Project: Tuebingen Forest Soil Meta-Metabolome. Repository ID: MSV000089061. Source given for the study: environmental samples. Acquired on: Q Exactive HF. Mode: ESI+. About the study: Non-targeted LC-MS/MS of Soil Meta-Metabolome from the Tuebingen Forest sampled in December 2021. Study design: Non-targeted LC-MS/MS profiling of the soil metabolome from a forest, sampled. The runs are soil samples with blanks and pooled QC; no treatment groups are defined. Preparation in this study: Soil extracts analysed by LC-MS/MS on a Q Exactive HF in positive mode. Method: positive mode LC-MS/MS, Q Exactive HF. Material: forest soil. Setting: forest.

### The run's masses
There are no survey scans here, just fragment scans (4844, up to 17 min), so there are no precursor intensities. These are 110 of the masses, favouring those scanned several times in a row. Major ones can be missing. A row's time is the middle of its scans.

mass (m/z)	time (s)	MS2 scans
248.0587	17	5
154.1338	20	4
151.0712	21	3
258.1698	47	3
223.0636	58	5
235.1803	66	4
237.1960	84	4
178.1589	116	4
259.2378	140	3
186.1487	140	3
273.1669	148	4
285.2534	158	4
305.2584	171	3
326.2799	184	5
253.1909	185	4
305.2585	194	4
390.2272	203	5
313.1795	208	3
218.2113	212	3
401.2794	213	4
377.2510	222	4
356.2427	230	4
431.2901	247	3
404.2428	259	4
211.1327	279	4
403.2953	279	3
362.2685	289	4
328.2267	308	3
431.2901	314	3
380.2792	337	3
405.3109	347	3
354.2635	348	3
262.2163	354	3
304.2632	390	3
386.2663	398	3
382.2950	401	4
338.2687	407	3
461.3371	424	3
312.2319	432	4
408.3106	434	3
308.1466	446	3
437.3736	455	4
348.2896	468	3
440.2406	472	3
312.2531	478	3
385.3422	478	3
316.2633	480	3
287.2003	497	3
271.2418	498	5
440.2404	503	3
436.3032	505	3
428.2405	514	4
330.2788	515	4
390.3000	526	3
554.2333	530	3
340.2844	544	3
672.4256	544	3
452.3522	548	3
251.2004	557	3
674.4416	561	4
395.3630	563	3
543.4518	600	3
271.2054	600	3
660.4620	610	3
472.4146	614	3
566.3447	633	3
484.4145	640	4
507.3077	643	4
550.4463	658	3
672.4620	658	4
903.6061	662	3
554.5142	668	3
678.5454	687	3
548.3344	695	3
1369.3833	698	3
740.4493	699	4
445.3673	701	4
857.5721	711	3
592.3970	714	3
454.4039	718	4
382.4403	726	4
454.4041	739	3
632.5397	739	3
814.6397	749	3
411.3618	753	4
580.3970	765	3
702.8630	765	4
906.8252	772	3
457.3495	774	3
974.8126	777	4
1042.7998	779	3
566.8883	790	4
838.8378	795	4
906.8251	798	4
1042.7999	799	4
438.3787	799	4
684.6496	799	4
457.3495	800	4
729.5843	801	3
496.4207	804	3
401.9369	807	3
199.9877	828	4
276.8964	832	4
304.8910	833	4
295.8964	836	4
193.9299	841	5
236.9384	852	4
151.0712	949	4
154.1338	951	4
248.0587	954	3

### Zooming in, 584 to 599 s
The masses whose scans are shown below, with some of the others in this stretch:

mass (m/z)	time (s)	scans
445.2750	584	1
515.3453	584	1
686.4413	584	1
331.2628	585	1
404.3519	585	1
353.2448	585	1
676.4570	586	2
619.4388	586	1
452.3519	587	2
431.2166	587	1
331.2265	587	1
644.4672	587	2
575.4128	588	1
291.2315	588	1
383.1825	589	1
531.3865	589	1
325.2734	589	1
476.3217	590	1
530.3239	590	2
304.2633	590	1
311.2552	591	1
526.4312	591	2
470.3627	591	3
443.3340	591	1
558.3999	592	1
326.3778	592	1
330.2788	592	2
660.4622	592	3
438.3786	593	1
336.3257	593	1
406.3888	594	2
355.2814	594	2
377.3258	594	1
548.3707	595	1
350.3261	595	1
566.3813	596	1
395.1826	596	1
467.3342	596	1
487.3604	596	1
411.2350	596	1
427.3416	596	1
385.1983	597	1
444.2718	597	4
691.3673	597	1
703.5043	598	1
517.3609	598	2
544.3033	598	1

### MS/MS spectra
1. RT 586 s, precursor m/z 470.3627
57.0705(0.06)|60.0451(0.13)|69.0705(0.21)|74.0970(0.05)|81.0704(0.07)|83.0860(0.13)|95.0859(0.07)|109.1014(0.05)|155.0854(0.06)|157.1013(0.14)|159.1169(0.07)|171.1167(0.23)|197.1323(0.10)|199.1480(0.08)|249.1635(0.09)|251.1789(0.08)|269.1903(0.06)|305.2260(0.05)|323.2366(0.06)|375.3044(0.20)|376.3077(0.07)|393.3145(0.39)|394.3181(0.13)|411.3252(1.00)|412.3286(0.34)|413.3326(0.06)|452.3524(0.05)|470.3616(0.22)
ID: Ion formula C30H48NO3+; adduct and structure open. This scan alone may not settle the call. (p = 0.96).
Peaks:
  470.3616 = precursor
  452.3524 = C30H46NO2+
  411.3252 = C28H43O2+
  393.3145 = C28H41O+
  375.3044 = C28H39+
  323.2366 = C23H31O+
  269.1903 = C19H25O+
  251.1789 = C19H23+
  249.1635 = C19H21+
  199.1480 = C15H19+
  197.1323 = C15H17+
  171.1167 = C13H15+
  157.1013 = C12H13+
  155.0854 = C12H11+
  109.1014 = C8H13+
  95.0859 = C7H11+
  83.0860 = C6H11+
  81.0704 = C6H9+
  74.0970 = C4H12N+
  69.0705 = C5H9+
  60.0451 = C2H6NO+
  57.0705 = C4H9+

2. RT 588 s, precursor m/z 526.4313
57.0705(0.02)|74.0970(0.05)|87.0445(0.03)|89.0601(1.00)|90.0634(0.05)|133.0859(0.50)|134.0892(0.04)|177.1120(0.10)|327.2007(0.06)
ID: Likely formula C27H56O8 ([M+NH4]+, ion C27H60NO8+). (p = 0.97).
Peaks:
  327.2007 = C14H31O8+
Chance of each structure for C27H56O8 [M+NH4]+:
  0.19 CCCCCCCCCCCCCOCCOCCOCCOCCOCCOCCOCCO
  0.10 CCCCCCCCCCCC(C)OCCOCCOCCOCCOCCOCCOCCO (in silico)
  0.71 not listed

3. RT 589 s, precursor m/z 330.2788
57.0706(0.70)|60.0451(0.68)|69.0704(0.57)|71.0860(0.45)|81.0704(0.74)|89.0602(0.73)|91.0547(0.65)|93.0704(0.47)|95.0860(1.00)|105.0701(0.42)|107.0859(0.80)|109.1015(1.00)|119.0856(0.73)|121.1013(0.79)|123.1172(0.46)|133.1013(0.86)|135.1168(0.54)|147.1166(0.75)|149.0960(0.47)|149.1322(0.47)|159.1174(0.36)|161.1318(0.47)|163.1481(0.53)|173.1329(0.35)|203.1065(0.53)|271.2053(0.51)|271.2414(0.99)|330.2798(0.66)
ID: Ion formula C22H36NO+; adduct and structure open. (p = 0.97).
Peaks:
  330.2798 = precursor
  271.2414 = C20H31+
  271.2053 = C19H27O+
  163.1481 = C12H19+
  161.1318 = C12H17+
  149.1322 = C11H17+
  149.0960 = C10H13O+
  119.0856 = C9H11+
  109.1015 = C8H13+
  107.0859 = C8H11+
  105.0701 = C8H9+
  95.0860 = C7H11+
  93.0704 = C7H9+
  91.0547 = C7H7+
  81.0704 = C6H9+
  71.0860 = C5H11+
  69.0704 = C5H9+
  60.0451 = C2H6NO+
  57.0706 = C4H9+

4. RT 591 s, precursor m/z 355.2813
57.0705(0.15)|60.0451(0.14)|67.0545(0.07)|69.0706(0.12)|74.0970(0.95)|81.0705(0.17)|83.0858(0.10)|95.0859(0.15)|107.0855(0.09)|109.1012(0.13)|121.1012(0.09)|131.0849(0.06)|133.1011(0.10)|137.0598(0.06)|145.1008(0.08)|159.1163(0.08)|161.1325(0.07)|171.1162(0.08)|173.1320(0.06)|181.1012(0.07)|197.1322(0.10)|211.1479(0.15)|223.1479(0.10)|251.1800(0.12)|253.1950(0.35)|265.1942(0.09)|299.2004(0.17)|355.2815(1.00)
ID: Best ion formula, uncertain: C19H40NaO4+. This ion alone may not settle the call.

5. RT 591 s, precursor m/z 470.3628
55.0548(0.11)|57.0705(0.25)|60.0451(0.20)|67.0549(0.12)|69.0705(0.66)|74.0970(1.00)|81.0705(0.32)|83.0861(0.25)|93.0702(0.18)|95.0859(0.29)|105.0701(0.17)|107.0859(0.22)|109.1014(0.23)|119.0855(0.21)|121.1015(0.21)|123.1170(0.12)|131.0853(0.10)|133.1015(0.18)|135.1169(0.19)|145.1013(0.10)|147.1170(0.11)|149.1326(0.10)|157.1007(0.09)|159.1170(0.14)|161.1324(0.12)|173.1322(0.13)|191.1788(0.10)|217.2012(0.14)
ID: Ion formula C30H48NO3+; adduct and structure open. (p = 0.99).
Peaks:
  191.1788 = C14H23+
  161.1324 = C12H17+
  157.1007 = C12H13+
  149.1326 = C11H17+
  119.0855 = C9H11+
  109.1014 = C8H13+
  107.0859 = C8H11+
  105.0701 = C8H9+
  95.0859 = C7H11+
  93.0702 = C7H9+
  83.0861 = C6H11+
  81.0705 = C6H9+
  74.0970 = C4H12N+
  69.0705 = C5H9+
  67.0549 = C5H7+
  60.0451 = C2H6NO+
  57.0705 = C4H9+
  55.0548 = C4H7+

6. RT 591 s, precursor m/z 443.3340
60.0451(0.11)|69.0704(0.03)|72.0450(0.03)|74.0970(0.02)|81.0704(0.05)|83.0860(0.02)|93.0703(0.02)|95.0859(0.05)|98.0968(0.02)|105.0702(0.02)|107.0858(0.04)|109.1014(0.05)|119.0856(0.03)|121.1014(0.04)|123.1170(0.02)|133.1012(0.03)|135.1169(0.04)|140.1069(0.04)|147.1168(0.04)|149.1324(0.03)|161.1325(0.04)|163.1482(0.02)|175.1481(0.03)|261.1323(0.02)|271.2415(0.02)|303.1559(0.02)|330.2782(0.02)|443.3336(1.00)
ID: Best ion formula, uncertain: C23H48NaO6+. This ion alone may not settle the call. (p = 0.74).
Peaks:
  443.3336 = precursor
  271.2415 = C20H31+
  175.1481 = C13H19+
  163.1482 = C12H19+
  161.1325 = C12H17+
  149.1324 = C11H17+
  119.0856 = C9H11+
  109.1014 = C8H13+
  107.0858 = C8H11+
  105.0702 = C8H9+
  95.0859 = C7H11+
  93.0703 = C7H9+
  83.0860 = C6H11+
  81.0704 = C6H9+
  69.0704 = C5H9+

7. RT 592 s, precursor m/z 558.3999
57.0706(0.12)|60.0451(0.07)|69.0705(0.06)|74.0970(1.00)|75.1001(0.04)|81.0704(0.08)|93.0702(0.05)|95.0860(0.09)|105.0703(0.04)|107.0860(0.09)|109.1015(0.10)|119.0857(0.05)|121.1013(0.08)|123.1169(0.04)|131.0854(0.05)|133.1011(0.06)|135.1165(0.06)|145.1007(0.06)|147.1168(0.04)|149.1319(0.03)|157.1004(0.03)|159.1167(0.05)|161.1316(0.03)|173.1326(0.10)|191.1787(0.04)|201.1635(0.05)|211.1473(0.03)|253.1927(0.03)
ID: Best ion formula, uncertain: C30H56NO8+. The call may need more than this one scan. (p = 0.61).
Peaks:
  201.1635 = C15H21+
  191.1787 = C14H23+
  119.0857 = C9H11+
  109.1015 = C8H13+
  107.0860 = C8H11+
  105.0703 = C8H9+
  95.0860 = C7H11+
  93.0702 = C7H9+
  81.0704 = C6H9+
  69.0705 = C5H9+
  57.0706 = C4H9+

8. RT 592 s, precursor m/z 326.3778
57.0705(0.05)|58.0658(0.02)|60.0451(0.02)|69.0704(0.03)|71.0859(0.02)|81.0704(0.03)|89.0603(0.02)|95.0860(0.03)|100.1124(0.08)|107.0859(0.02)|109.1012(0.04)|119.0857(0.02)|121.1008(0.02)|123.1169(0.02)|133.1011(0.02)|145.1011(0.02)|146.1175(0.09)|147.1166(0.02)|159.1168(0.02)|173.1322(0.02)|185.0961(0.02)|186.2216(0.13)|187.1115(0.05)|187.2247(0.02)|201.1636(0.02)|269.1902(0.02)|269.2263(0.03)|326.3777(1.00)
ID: Best ion formula, uncertain: C22H48N+.

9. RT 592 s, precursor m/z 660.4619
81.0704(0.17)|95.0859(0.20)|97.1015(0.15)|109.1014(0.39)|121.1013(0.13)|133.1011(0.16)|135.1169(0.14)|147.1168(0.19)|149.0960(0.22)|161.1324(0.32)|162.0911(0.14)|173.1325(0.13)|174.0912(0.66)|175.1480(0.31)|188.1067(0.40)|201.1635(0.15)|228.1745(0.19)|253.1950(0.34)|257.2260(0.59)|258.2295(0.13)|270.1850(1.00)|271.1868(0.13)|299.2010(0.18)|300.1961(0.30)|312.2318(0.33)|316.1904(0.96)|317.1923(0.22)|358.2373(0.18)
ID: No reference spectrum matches. Candidate ion formulas, none certain: C42H62NO5+ 0.67. Under C42H62NO5+: fragment formulas: 358.2373 C22H32NO3+, 316.1904 C19H26NO3+, 312.2318 C21H30NO+, 300.1961 C19H26NO2+, 299.2010 C20H27O2+, 270.1850 C18H24NO+, 257.2260 C19H29+, 253.1950 C19H25+, 228.1745 C16H22N+, 201.1635 C15H21+, 188.1067 C12H14NO+, 175.1480 C13H19+, 174.0912 C11H12NO+, 162.0911 C10H12NO+, 161.1324 C12H17+, 149.0960 C10H13O+, 109.1014 C8H13+, 97.1015 C7H13+, 95.0859 C7H11+, 81.0704 C6H9+.

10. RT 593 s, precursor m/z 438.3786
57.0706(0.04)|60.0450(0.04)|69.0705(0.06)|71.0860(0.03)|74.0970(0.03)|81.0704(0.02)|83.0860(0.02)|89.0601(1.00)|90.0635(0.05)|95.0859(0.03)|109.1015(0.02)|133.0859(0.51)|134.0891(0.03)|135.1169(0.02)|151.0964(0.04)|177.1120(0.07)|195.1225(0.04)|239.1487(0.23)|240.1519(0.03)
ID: Likely formula C23H48O6 ([M+NH4]+, ion C23H52NO6+). (p = 0.87).
Peaks:
  239.1487 = C10H23O6+
  151.0964 = C6H15O4+
  69.0705 = C5H9+
  57.0706 = C4H9+
Chance of each structure for C23H48O6 [M+NH4]+:
  0.20 2-[2-[2-[2-(2-tridecoxyethoxy)ethoxy]ethoxy]ethoxy]ethanol, CCCCCCCCCCCCCOCCOCCOCCOCCOCCO
  0.11 CCCCCCCCCCCC(C)OCCOCCOCCOCCOCCO (in silico)
  0.69 not listed

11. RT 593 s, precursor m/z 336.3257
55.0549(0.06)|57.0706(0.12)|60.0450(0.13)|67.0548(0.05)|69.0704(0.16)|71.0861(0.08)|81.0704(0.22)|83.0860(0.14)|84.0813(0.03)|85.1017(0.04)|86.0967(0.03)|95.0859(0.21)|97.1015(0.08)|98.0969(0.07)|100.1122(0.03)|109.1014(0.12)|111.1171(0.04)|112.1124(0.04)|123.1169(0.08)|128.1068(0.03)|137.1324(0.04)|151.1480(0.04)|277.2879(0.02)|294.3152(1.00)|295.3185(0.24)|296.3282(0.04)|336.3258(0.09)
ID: Likely formula C22H41NO ([M+H]+, ion C22H42NO+). (p = 0.76).
Peaks:
  336.3258 = precursor
  294.3152 = C20H40N+
  151.1480 = C11H19+
  137.1324 = C10H17+
  111.1171 = C8H15+
  109.1014 = C8H13+
  98.0969 = C6H12N+
  97.1015 = C7H13+
  95.0859 = C7H11+
  83.0860 = C6H11+
  81.0704 = C6H9+
  71.0861 = C5H11+
  69.0704 = C5H9+
  67.0548 = C5H7+
  60.0450 = C2H6NO+
  57.0706 = C4H9+
  55.0549 = C4H7+

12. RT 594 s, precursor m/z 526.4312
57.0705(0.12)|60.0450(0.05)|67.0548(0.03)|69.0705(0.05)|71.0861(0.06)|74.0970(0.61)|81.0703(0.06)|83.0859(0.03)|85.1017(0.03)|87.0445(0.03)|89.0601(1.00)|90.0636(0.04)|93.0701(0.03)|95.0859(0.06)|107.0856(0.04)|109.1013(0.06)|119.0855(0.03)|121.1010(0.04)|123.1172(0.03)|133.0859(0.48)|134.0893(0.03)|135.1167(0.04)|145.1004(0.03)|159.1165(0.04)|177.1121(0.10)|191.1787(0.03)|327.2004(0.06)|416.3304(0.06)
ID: Best ion formula, uncertain: C27H60NO8+. (p = 0.62).
Peaks:
  109.1013 = C8H13+
  95.0859 = C7H11+
  81.0703 = C6H9+
  71.0861 = C5H11+
  69.0705 = C5H9+
  57.0705 = C4H9+

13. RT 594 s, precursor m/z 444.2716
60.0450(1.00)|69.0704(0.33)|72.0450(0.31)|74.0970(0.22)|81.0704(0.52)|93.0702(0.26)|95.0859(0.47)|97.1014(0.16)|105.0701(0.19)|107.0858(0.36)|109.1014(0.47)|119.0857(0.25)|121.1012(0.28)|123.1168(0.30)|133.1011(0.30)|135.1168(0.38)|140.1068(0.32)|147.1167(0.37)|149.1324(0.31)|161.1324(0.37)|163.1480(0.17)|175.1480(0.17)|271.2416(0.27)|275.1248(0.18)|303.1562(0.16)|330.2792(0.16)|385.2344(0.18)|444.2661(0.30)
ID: Best ion formula, uncertain: C24H39NNaO5+. This ion alone may not settle the call. (p = 0.54).
Peaks:
  385.2344 = C22H34NaO4+
  330.2792 = C22H36NO+
  303.1562 = C16H24NaO4+
  275.1248 = C14H20NaO4+
  271.2416 = C20H31+
  175.1480 = C13H19+
  163.1480 = C12H19+
  161.1324 = C12H17+
  149.1324 = C11H17+
  140.1068 = C8H14NO+
  119.0857 = C9H11+
  109.1014 = C8H13+
  107.0858 = C8H11+
  105.0701 = C8H9+
  97.1014 = C7H13+
  95.0859 = C7H11+
  93.0702 = C7H9+
  81.0704 = C6H9+
  74.0970 = C4H12N+
  72.0450 = C3H6NO+
  69.0704 = C5H9+
  60.0450 = C2H6NO+

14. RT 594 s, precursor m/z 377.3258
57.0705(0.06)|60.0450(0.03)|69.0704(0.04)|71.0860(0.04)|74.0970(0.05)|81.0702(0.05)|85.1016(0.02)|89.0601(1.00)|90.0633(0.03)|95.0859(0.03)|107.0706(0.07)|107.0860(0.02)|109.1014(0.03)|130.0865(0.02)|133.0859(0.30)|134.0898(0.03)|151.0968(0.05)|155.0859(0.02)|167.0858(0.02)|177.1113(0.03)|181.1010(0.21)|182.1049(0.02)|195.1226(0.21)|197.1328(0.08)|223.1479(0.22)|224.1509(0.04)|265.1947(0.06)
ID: Likely formula C21H44O5 ([M+H]+, ion C21H45O5+). (p = 0.94). Likely class: Organooxygen compounds.
Peaks:
  195.1226 = C8H19O5+
  151.0968 = C6H15O4+
  107.0706 = C4H11O3+
  81.0702 = C6H9+
  71.0860 = C5H11+
  57.0705 = C4H9+
Chance of each structure for C21H44O5 [M+H]+:
  0.51 2-[2-[2-(2-tridecoxyethoxy)ethoxy]ethoxy]ethanol, CCCCCCCCCCCCCOCCOCCOCCOCCO
  0.49 not listed

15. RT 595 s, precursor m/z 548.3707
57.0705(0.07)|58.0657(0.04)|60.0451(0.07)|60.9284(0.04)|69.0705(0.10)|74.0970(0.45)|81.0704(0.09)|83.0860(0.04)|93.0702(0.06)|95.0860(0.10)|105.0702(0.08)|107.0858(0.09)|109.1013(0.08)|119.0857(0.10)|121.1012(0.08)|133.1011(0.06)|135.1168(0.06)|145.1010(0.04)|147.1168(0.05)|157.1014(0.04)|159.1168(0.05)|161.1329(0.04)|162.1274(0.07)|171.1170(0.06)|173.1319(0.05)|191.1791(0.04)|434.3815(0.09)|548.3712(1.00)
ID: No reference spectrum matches. No formula scored well. Small ions: 171.1170 C13H15+, 162.1274 C11H16N+, 161.1329 C12H17+, 157.1014 C12H13+, 119.0857 C9H11+, 109.1013 C8H13+, 107.0858 C8H11+, 105.0702 C8H9+, 95.0860 C7H11+, 93.0702 C7H9+, 83.0860 C6H11+.

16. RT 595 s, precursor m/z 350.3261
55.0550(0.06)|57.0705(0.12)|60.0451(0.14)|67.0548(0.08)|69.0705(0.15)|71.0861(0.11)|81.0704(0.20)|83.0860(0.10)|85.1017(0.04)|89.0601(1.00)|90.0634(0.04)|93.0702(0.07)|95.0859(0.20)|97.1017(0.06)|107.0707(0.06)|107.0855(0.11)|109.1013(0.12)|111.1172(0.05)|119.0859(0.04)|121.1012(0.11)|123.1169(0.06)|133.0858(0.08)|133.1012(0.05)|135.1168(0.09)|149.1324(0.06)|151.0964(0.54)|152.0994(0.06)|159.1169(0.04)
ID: Tentatively 2-[2-(2-tridecoxyethoxy)ethoxy]ethanol, CCCCCCCCCCCCCOCCOCCOCCO or a related isomer (C19H40O4, [M+NH4]+). (p = 0.51).
Peaks:
  151.0964 = C6H15O4+
  149.1324 = C11H17+
  111.1172 = C8H15+
  109.1013 = C8H13+
  107.0855 = C8H11+
  107.0707 = C4H11O3+
  97.1017 = C7H13+
  95.0859 = C7H11+
  93.0702 = C7H9+
  83.0860 = C6H11+
  81.0704 = C6H9+
  71.0861 = C5H11+
  69.0705 = C5H9+
  67.0548 = C5H7+
  57.0705 = C4H9+
  55.0550 = C4H7+
Chance of each structure for C19H40O4 [M+NH4]+:
  0.38 2-[2-(2-tridecoxyethoxy)ethoxy]ethanol, CCCCCCCCCCCCCOCCOCCOCCO
  0.05 2-[2-(2-tridecan-2-yloxyethoxy)ethoxy]ethanol, CCCCCCCCCCCC(C)OCCOCCOCCO
  0.04 2-[2-[2-(11-methyldodecoxy)ethoxy]ethoxy]ethanol, CC(C)CCCCCCCCCCOCCOCCOCCO
  0.53 not listed

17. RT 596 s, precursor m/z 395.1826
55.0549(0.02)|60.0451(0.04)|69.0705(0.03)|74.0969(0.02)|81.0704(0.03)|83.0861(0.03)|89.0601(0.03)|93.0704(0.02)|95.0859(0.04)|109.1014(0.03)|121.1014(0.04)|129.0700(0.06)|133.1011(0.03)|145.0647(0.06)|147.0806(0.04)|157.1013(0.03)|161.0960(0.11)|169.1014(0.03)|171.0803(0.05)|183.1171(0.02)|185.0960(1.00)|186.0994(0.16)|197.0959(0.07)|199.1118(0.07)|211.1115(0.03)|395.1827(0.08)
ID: Likely formula C22H28O5 ([M+Na]+, ion C22H28NaO5+). (p = 0.81).
Peaks:
  395.1827 = precursor
  199.1118 = C14H15O+
  197.0959 = C14H13O+
  185.0960 = C13H13O+
  171.0803 = C12H11O+
  161.0960 = C11H13O+
  145.0647 = C10H9O+
  129.0700 = C10H9+
  95.0859 = C7H11+

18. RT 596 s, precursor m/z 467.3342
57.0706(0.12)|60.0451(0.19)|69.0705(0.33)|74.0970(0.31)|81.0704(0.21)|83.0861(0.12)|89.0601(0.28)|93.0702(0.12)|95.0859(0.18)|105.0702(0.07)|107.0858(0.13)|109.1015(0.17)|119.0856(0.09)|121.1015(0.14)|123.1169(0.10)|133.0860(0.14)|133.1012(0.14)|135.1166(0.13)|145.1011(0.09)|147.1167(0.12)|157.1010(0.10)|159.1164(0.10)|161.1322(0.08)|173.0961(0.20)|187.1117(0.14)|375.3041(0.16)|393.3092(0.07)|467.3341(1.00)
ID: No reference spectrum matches. No formula scored well. Small ions: 161.1322 C12H17+, 157.1010 C12H13+, 119.0856 C9H11+, 109.1015 C8H13+, 107.0858 C8H11+, 105.0702 C8H9+, 95.0859 C7H11+, 93.0702 C7H9+, 89.0601 C4H9O2+.

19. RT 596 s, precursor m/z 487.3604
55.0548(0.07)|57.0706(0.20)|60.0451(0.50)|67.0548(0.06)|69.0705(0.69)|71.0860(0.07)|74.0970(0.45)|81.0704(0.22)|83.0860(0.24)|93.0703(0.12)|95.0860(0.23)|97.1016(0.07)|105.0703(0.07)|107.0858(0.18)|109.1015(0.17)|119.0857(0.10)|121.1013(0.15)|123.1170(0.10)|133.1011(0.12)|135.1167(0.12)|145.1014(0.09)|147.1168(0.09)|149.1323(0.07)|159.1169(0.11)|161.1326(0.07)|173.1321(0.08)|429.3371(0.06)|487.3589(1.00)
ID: Likely formula C25H52O7 ([M+Na]+, ion C25H52NaO7+). (p = 0.87). Likely class: Organooxygen compounds. This ion alone may not settle the call.
Peaks:
  487.3589 = precursor
  161.1326 = C12H17+
  149.1323 = C11H17+
  119.0857 = C9H11+
  109.1015 = C8H13+
  107.0858 = C8H11+
  105.0703 = C8H9+
  97.1016 = C7H13+
  95.0860 = C7H11+
  93.0703 = C7H9+
  83.0860 = C6H11+
  81.0704 = C6H9+
  71.0860 = C5H11+
  69.0705 = C5H9+
  67.0548 = C5H7+
  57.0706 = C4H9+
  55.0548 = C4H7+

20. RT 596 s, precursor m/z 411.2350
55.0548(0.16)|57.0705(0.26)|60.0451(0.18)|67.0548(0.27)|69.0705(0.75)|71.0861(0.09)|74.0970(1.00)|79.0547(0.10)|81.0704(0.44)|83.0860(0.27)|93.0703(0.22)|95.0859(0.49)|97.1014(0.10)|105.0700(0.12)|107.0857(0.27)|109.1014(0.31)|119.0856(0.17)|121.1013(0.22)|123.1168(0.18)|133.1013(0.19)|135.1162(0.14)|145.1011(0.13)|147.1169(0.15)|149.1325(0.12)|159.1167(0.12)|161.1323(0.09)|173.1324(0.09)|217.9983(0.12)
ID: Best ion formula, uncertain: C20H36NaO7+. The call may need more than this one scan. (p = 0.53).
Peaks:
  161.1323 = C12H17+
  149.1325 = C11H17+
  119.0856 = C9H11+
  109.1014 = C8H13+
  107.0857 = C8H11+
  105.0700 = C8H9+
  97.1014 = C7H13+
  95.0859 = C7H11+
  93.0703 = C7H9+
  83.0860 = C6H11+
  81.0704 = C6H9+
  79.0547 = C6H7+
  71.0861 = C5H11+
  69.0705 = C5H9+
  67.0548 = C5H7+
  57.0705 = C4H9+
  55.0548 = C4H7+

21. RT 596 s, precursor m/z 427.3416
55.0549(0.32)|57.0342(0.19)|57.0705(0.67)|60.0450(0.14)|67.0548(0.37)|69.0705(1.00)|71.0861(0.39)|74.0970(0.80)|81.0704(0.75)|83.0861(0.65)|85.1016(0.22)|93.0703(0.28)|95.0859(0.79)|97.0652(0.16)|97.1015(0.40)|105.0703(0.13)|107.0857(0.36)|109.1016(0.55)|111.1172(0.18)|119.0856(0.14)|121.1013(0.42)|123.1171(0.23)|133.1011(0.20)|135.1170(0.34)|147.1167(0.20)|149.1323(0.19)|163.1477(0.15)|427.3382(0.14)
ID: Best ion formula, uncertain: C25H47O5+.
Peaks:
  427.3382 = precursor
  163.1477 = C12H19+
  149.1323 = C11H17+
  119.0856 = C9H11+
  111.1172 = C8H15+
  109.1016 = C8H13+
  107.0857 = C8H11+
  105.0703 = C8H9+
  97.1015 = C7H13+
  97.0652 = C6H9O+
  95.0859 = C7H11+
  93.0703 = C7H9+
  85.1016 = C6H13+
  83.0861 = C6H11+
  81.0704 = C6H9+
  71.0861 = C5H11+
  69.0705 = C5H9+
  67.0548 = C5H7+
  57.0705 = C4H9+
  57.0342 = C3H5O+
  55.0549 = C4H7+

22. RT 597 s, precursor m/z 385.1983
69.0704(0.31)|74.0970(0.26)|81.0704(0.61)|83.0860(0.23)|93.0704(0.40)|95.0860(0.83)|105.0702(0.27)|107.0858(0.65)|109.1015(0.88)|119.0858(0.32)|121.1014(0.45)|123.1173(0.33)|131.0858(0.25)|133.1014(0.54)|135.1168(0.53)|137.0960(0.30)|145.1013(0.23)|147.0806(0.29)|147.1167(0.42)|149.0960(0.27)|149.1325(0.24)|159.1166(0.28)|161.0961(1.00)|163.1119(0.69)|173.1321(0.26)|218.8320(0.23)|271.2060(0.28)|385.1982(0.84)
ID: Best ion formula, uncertain: C21H30NaO5+. (p = 0.65).
Peaks:
  385.1982 = precursor
  271.2060 = C19H27O+
  163.1119 = C11H15O+
  161.0961 = C11H13O+
  149.1325 = C11H17+
  149.0960 = C10H13O+
  147.0806 = C10H11O+
  137.0960 = C9H13O+
  119.0858 = C9H11+
  109.1015 = C8H13+
  107.0858 = C8H11+
  105.0702 = C8H9+
  95.0860 = C7H11+
  93.0704 = C7H9+
  83.0860 = C6H11+
  81.0704 = C6H9+
  69.0704 = C5H9+

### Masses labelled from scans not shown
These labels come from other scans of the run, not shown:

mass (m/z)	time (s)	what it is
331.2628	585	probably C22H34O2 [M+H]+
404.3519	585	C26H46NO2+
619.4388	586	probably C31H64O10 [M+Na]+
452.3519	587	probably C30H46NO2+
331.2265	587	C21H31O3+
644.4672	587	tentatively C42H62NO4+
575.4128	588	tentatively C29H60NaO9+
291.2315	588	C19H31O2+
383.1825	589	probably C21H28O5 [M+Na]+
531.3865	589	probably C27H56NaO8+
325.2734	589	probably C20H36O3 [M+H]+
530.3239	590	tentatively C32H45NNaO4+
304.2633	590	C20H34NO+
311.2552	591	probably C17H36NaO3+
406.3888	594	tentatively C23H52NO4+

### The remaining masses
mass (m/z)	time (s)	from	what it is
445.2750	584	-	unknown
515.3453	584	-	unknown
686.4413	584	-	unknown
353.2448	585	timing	probably [M+Na]+ of the molecule that gives 331.2628 (C22H34O2)
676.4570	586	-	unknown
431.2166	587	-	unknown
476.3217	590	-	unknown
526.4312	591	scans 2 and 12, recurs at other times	probably C27H56O8 [M+NH4]+ (perhaps background, or a peak's tail)
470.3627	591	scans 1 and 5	probably C30H48NO3+
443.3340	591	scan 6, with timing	probably [M+Na]+ of the molecule that gives 438.3786 (C23H48O6)
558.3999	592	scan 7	tentatively C30H56NO8+
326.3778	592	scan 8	tentatively C22H48N+
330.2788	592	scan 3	C22H36NO+
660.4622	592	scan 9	unknown
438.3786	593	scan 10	probably C23H48O6 [M+NH4]+
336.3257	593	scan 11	probably C22H41NO [M+H]+
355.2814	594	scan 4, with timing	probably [M+Na]+ of the molecule that gives 350.3261 (tentatively 2-[2-(2-tridecoxyethoxy)ethoxy]ethanol or an isomer), usually a lab contaminant
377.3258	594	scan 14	probably C21H44O5 [M+H]+
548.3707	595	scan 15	unknown
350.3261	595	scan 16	tentatively 2-[2-(2-tridecoxyethoxy)ethoxy]ethanol or an isomer, C19H40O4 [M+NH4]+, usually a lab contaminant
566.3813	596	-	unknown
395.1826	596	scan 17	probably C22H28O5 [M+Na]+
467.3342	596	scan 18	unknown
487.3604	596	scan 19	probably C25H52O7 [M+Na]+
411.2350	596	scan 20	tentatively C20H36NaO7+
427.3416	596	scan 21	tentatively C25H47O5+
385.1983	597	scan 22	tentatively C21H30NaO5+
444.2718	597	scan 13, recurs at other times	tentatively C24H39NNaO5+ (perhaps background, or a peak's tail)
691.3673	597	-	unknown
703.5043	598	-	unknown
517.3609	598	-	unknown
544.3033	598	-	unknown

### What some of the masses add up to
- At 585 s, 2 masses probably come from one molecule, C22H34O2: 331.2628 [M+H]+ and 353.2448 [M+Na]+.
- At 593 s, 2 masses probably come from one molecule, C23H48O6: 438.3786 [M+NH4]+ and 443.3340 [M+Na]+.
- At 595 s, 2 masses probably come from one molecule, tentatively 2-[2-(2-tridecoxyethoxy)ethoxy]ethanol or an isomer (C19H40O4), usually a lab contaminant: 350.3261 [M+NH4]+ and 355.2814 [M+Na]+.